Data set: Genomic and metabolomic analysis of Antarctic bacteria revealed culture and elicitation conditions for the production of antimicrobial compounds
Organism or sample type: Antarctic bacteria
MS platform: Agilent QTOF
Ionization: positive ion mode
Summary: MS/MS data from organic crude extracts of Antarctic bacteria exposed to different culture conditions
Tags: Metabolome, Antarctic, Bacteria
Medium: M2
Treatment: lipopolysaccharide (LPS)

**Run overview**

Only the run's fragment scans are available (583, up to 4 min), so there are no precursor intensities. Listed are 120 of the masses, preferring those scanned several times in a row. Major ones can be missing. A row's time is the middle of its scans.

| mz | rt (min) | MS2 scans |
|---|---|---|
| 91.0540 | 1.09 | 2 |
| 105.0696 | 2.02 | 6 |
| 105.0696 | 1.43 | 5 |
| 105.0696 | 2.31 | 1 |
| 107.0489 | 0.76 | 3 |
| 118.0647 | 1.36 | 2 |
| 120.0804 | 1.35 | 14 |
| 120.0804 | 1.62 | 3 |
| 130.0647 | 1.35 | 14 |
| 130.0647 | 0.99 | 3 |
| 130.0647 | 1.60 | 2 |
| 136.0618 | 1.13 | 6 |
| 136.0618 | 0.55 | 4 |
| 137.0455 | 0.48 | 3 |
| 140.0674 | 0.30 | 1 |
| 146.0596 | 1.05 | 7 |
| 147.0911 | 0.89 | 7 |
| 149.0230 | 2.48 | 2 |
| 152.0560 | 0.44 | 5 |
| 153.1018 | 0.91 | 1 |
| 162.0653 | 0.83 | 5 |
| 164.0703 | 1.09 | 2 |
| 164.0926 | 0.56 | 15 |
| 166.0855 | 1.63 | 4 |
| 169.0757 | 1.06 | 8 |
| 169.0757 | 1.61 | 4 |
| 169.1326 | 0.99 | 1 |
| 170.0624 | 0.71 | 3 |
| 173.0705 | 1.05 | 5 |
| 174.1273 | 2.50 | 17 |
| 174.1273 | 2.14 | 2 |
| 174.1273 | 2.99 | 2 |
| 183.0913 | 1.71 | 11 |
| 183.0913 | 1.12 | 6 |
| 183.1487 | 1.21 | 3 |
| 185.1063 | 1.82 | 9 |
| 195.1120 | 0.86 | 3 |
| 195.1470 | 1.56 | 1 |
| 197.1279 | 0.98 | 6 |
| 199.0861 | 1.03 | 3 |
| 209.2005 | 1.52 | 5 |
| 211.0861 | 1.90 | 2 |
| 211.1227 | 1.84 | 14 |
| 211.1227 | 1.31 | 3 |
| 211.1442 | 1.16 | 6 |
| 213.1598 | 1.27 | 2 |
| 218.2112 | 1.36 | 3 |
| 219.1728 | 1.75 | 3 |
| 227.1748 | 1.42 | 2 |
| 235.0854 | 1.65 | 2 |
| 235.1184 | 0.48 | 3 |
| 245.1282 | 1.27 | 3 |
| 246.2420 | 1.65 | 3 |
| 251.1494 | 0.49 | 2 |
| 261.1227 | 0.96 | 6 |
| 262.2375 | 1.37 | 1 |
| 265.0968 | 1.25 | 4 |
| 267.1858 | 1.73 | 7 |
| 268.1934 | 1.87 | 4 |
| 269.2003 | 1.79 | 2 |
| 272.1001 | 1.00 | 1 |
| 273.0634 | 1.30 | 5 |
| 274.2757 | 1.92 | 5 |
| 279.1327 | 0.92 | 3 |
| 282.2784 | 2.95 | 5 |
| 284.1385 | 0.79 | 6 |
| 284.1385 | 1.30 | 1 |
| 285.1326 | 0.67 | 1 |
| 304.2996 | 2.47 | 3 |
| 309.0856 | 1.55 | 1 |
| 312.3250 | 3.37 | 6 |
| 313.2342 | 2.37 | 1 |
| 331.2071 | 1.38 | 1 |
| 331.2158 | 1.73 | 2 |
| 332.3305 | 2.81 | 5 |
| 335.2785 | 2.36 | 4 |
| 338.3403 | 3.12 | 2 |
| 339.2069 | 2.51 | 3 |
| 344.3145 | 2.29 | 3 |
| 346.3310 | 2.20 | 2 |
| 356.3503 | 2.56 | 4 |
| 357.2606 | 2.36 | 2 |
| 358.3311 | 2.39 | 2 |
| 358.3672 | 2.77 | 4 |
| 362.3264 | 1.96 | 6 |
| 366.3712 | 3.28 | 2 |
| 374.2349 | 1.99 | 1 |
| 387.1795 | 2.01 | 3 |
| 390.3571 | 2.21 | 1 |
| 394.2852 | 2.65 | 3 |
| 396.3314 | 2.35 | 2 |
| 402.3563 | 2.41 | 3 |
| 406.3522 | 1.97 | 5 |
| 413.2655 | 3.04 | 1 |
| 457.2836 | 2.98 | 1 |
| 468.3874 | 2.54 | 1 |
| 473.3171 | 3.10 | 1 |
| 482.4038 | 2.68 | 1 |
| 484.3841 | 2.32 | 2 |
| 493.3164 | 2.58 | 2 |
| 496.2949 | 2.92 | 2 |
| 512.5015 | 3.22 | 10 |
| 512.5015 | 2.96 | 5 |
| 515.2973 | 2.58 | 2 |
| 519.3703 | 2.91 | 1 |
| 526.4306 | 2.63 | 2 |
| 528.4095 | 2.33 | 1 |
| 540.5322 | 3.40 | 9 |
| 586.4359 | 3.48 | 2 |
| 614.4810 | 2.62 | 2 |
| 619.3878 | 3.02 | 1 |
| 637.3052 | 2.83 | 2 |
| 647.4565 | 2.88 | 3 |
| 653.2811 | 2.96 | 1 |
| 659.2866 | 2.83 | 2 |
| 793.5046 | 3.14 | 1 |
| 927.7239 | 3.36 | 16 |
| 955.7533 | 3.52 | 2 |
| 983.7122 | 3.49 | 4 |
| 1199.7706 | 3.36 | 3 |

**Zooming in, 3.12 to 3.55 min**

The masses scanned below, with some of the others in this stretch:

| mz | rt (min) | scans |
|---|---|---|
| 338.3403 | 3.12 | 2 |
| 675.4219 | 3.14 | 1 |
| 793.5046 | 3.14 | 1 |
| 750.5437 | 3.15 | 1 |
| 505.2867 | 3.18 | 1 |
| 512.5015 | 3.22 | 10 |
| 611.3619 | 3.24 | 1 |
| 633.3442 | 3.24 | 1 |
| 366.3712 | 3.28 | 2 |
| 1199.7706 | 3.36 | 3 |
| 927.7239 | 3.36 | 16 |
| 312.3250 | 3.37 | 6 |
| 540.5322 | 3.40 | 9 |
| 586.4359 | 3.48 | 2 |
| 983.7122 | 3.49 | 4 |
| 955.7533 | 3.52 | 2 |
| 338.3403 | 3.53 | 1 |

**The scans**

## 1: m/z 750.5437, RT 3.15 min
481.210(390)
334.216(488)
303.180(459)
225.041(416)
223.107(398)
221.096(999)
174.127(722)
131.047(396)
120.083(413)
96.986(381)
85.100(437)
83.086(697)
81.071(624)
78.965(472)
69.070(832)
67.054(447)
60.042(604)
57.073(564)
Fragments with one fitting formula: 85.100 C6H13+, 83.086 C6H11+, 69.070 C5H9+. No confident formula. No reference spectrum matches.

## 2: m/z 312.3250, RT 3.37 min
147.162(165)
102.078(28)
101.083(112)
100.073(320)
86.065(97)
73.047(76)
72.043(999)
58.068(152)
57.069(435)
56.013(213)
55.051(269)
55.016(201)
Ion C20H42NO+, likely [M+H]+ of C20H41NO; structure open.
Fragment ions:
- 72.043: C3H6NO+
- 57.069: C4H9+
- 55.016: C3H3O+

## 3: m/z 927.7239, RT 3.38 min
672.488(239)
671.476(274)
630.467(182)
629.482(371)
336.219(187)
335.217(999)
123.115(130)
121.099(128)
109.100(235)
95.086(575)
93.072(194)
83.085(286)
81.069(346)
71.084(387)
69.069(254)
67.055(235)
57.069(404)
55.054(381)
Ion formula probably C55H100NaO9+.
Fragment ions:
- 629.482: C39H65O6+
- 95.086: C7H11+
- 83.085: C6H11+
- 71.084: C5H11+
- 69.069: C5H9+
- 67.055: C5H7+
- 57.069: C4H9+
- 55.054: C4H7+

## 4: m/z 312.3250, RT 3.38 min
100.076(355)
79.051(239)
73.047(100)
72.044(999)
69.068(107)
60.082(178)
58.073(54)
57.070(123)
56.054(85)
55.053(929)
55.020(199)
Ion C20H42NO+, likely [M+H]+ of C20H41NO; structure open.
Fragment ions:
- 100.076: C5H10NO+
- 72.044: C3H6NO+
- 69.068: C5H9+
- 60.082: C3H10N+
- 57.070: C4H9+
- 55.053: C4H7+

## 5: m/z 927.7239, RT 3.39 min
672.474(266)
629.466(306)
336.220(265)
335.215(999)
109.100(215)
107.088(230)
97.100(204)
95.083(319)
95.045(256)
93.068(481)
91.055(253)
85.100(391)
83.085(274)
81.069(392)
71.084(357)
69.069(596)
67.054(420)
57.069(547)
Ion formula probably C55H100NaO9+.
Fragment ions:
- 629.466: C35H65O9+
- 335.215: C18H32NaO4+
- 97.100: C7H13+
- 95.045: C4H8NaO+
- 91.055: C7H7+
- 85.100: C6H13+
- 83.085: C6H11+
- 71.084: C5H11+
- 69.069: C5H9+
- 67.054: C5H7+
- 57.069: C4H9+

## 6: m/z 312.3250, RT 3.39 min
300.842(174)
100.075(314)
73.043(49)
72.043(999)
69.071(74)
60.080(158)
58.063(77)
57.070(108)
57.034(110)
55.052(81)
Ion C20H42NO+, likely [M+H]+ of C20H41NO; structure open.
Fragment ions:
- 100.075: C5H10NO+
- 72.043: C3H6NO+
- 69.071: C5H9+
- 60.080: C3H10N+
- 57.070: C4H9+
- 57.034: C3H5O+

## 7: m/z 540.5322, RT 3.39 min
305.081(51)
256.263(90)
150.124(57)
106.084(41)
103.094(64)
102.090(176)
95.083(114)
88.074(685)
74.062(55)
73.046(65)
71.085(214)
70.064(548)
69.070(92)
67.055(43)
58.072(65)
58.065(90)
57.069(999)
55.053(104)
Formula candidates: C34H70NO3+, score 0.79. Top candidate: [M+H]+ of C34H69NO3. Under C34H70NO3+: fragment formulas: 256.263 C16H34NO+, 106.084 C4H12NO2+, 102.090 C5H12NO+, 88.074 C4H10NO+, 71.085 C5H11+, 70.064 C4H8N+, 69.070 C5H9+, 67.055 C5H7+, 58.065 C3H8N+, 57.069 C4H9+, 55.053 C4H7+. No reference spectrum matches.

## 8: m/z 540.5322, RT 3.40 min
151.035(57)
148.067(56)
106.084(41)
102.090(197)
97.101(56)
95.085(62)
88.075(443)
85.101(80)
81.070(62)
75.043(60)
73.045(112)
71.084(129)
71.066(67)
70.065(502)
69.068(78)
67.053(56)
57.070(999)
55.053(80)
Formula candidates: C34H70NO3+, score 0.75. Top candidate: [M+H]+ of C34H69NO3. Under C34H70NO3+: peaks explained: 106.084 C4H12NO2+, 102.090 C5H12NO+, 97.101 C7H13+, 95.085 C7H11+, 88.075 C4H10NO+, 85.101 C6H13+, 81.070 C6H9+, 75.043 C3H7O2+, 71.084 C5H11+, 70.065 C4H8N+, 69.068 C5H9+, 67.053 C5H7+, 57.070 C4H9+, 55.053 C4H7+. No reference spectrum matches.

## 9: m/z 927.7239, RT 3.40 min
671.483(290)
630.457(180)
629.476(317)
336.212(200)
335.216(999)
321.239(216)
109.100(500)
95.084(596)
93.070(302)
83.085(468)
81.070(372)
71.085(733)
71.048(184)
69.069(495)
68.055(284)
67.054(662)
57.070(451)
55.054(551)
Ion formula probably C55H100NaO9+.
Fragment ions:
- 671.483: C39H68NaO7+
- 335.216: C18H32NaO4+
- 93.070: C7H9+
- 83.085: C6H11+
- 81.070: C6H9+
- 71.085: C5H11+
- 71.048: C4H7O+
- 69.069: C5H9+
- 67.054: C5H7+
- 57.070: C4H9+
- 55.054: C4H7+

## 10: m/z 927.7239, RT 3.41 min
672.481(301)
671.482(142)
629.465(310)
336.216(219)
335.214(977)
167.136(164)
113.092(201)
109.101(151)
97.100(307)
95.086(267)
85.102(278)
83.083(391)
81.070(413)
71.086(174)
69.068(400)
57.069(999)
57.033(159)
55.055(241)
Ion formula probably C55H100NaO9+.
Fragment ions:
- 671.482: C39H68NaO7+
- 629.465: C35H65O9+
- 109.101: C8H13+
- 97.100: C7H13+
- 95.086: C7H11+
- 85.102: C6H13+
- 81.070: C6H9+
- 71.086: C5H11+
- 57.069: C4H9+
- 57.033: C3H5O+
- 55.055: C4H7+

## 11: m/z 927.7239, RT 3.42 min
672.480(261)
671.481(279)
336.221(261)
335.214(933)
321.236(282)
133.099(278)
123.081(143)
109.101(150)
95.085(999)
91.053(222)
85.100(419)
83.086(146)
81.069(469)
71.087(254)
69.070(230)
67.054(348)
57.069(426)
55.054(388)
Ion formula probably C55H100NaO9+.
Fragment ions:
- 671.481: C39H68NaO7+
- 123.081: C8H11O+
- 109.101: C8H13+
- 95.085: C7H11+
- 85.100: C6H13+
- 83.086: C6H11+
- 71.087: C5H11+
- 69.070: C5H9+
- 67.054: C5H7+
- 57.069: C4H9+
- 55.054: C4H7+

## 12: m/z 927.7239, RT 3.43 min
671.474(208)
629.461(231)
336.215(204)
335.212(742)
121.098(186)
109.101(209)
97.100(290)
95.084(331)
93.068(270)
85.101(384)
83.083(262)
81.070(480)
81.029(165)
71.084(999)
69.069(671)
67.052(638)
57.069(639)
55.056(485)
Ion formula probably C55H100NaO9+.
Fragment ions:
- 109.101: C8H13+
- 97.100: C7H13+
- 85.101: C6H13+
- 81.070: C6H9+
- 71.084: C5H11+
- 69.069: C5H9+
- 57.069: C4H9+
- 55.056: C4H7+

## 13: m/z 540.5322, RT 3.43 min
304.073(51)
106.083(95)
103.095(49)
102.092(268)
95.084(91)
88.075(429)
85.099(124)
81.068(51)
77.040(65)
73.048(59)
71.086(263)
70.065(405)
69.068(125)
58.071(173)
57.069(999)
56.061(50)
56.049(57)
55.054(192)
Formula candidates: C34H70NO3+, score 0.81. Top candidate: [M+H]+ of C34H69NO3. Under C34H70NO3+: fragment formulas: 102.092 C5H12NO+, 95.084 C7H11+, 88.075 C4H10NO+, 81.068 C6H9+, 71.086 C5H11+, 70.065 C4H8N+, 69.068 C5H9+, 57.069 C4H9+, 56.049 C3H6N+, 55.054 C4H7+. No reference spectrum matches.

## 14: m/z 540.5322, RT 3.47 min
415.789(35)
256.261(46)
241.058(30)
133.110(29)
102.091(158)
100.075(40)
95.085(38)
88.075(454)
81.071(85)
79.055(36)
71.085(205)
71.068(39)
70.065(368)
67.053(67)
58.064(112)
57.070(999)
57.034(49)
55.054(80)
Formula candidates: C34H70NO3+, score 0.75. Top candidate: [M+H]+ of C34H69NO3. Under C34H70NO3+: fragments: 256.261 C16H34NO+, 102.091 C5H12NO+, 88.075 C4H10NO+, 81.071 C6H9+, 71.085 C5H11+, 70.065 C4H8N+, 67.053 C5H7+, 58.064 C3H8N+, 57.070 C4H9+, 57.034 C3H5O+, 55.054 C4H7+. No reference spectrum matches.

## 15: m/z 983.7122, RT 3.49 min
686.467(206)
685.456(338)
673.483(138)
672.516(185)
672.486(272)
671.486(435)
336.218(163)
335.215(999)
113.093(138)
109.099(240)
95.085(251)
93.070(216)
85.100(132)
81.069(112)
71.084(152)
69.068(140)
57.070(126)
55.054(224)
Ion C57H100NaO11+, likely [M+Na]+ of C57H100O11; structure open.
Fragment ions:
- 335.215: C18H32NaO4+
- 95.085: C7H11+
- 93.070: C7H9+
- 85.100: C6H13+
- 81.069: C6H9+
- 71.084: C5H11+
- 57.070: C4H9+
- 55.054: C4H7+

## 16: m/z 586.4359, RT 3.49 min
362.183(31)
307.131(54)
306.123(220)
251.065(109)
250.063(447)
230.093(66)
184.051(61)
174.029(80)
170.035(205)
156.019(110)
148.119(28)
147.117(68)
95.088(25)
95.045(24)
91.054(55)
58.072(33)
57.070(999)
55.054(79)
Ion formula probably C36H61NO3P+.
Fragment ions:
- 306.123: C16H21NO3P+
- 147.117: C11H15+
- 91.054: C7H7+
- 57.070: C4H9+
- 55.054: C4H7+

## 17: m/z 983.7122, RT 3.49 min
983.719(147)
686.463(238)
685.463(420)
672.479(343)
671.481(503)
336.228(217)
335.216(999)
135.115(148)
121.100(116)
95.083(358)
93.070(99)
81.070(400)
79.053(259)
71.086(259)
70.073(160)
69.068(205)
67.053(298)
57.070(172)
Ion formula probably C57H100NaO11+.
Fragment ions:
- 983.719: precursor
- 335.216: C18H32NaO4+
- 93.070: C7H9+
- 81.070: C6H9+
- 71.086: C5H11+
- 67.053: C5H7+
- 57.070: C4H9+

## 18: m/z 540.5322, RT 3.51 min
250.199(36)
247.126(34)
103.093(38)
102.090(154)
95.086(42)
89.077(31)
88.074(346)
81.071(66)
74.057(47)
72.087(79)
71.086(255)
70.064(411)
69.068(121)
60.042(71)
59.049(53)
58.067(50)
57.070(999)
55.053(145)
Formula candidates: C34H70NO3+, score 0.83. Top candidate: [M+H]+ of C34H69NO3. Under C34H70NO3+: fragments: 102.090 C5H12NO+, 95.086 C7H11+, 88.074 C4H10NO+, 81.071 C6H9+, 71.086 C5H11+, 70.064 C4H8N+, 69.068 C5H9+, 59.049 C3H7O+, 57.070 C4H9+, 55.053 C4H7+. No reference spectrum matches.

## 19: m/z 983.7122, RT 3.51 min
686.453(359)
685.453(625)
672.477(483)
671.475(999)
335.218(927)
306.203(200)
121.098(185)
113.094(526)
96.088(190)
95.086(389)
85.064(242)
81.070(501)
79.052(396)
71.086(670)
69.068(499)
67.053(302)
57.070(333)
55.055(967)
Ion C57H100NaO11+, likely [M+Na]+ of C57H100O11; structure open. Likely class: Glycerolipids.
Fragment ions:
- 671.475: C37H67O10+
- 95.086: C7H11+
- 85.064: C5H9O+
- 81.070: C6H9+
- 71.086: C5H11+
- 57.070: C4H9+
- 55.055: C4H7+

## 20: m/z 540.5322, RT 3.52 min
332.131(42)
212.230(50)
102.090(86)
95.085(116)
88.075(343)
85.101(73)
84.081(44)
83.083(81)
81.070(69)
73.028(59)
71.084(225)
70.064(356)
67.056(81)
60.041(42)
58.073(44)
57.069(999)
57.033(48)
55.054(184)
Formula candidates: C34H70NO3+, score 0.74. Top candidate: [M+H]+ of C34H69NO3. Under C34H70NO3+: fragment formulas: 102.090 C5H12NO+, 95.085 C7H11+, 88.075 C4H10NO+, 85.101 C6H13+, 84.081 C5H10N+, 81.070 C6H9+, 73.028 C3H5O2+, 71.084 C5H11+, 70.064 C4H8N+, 57.069 C4H9+, 57.033 C3H5O+, 55.054 C4H7+. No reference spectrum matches.

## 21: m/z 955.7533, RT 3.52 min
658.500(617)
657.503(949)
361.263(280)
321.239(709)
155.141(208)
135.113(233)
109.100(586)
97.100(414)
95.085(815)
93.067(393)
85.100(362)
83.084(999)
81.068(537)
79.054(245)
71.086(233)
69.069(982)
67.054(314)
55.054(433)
Ion formula probably C57H104NaO9+.
Fragment ions:
- 155.141: C10H19O+
- 97.100: C7H13+
- 95.085: C7H11+
- 85.100: C6H13+
- 83.084: C6H11+
- 79.054: C6H7+
- 71.086: C5H11+
- 69.069: C5H9+
- 67.054: C5H7+
- 55.054: C4H7+

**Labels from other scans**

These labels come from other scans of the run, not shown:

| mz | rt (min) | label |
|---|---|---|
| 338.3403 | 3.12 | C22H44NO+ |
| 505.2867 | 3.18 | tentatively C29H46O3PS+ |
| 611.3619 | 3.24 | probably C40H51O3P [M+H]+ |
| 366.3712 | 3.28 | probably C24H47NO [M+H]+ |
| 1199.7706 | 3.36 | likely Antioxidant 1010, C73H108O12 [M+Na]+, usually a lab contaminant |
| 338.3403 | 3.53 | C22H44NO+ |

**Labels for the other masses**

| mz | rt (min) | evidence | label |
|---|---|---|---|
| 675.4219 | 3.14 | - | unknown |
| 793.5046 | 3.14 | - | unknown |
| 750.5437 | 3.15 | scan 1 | unknown |
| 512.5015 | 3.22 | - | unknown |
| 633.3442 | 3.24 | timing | probably [M+Na]+ of the molecule that gives 611.3619 (C40H51O3P) |
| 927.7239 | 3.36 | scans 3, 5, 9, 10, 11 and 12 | tentatively C55H100NaO9+ |
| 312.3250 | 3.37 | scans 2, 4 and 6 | probably C20H41NO [M+H]+ |
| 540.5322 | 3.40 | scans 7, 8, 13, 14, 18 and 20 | unknown |
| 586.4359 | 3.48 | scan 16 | tentatively C36H61NO3P+ |
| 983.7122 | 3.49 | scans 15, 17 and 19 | probably C57H100O11 [M+Na]+ |
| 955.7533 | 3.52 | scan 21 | tentatively C57H104NaO9+ |

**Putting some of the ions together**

- At 3.24 min, 2 masses probably come from one molecule, C40H51O3P: 611.3619 [M+H]+ and 633.3442 [M+Na]+.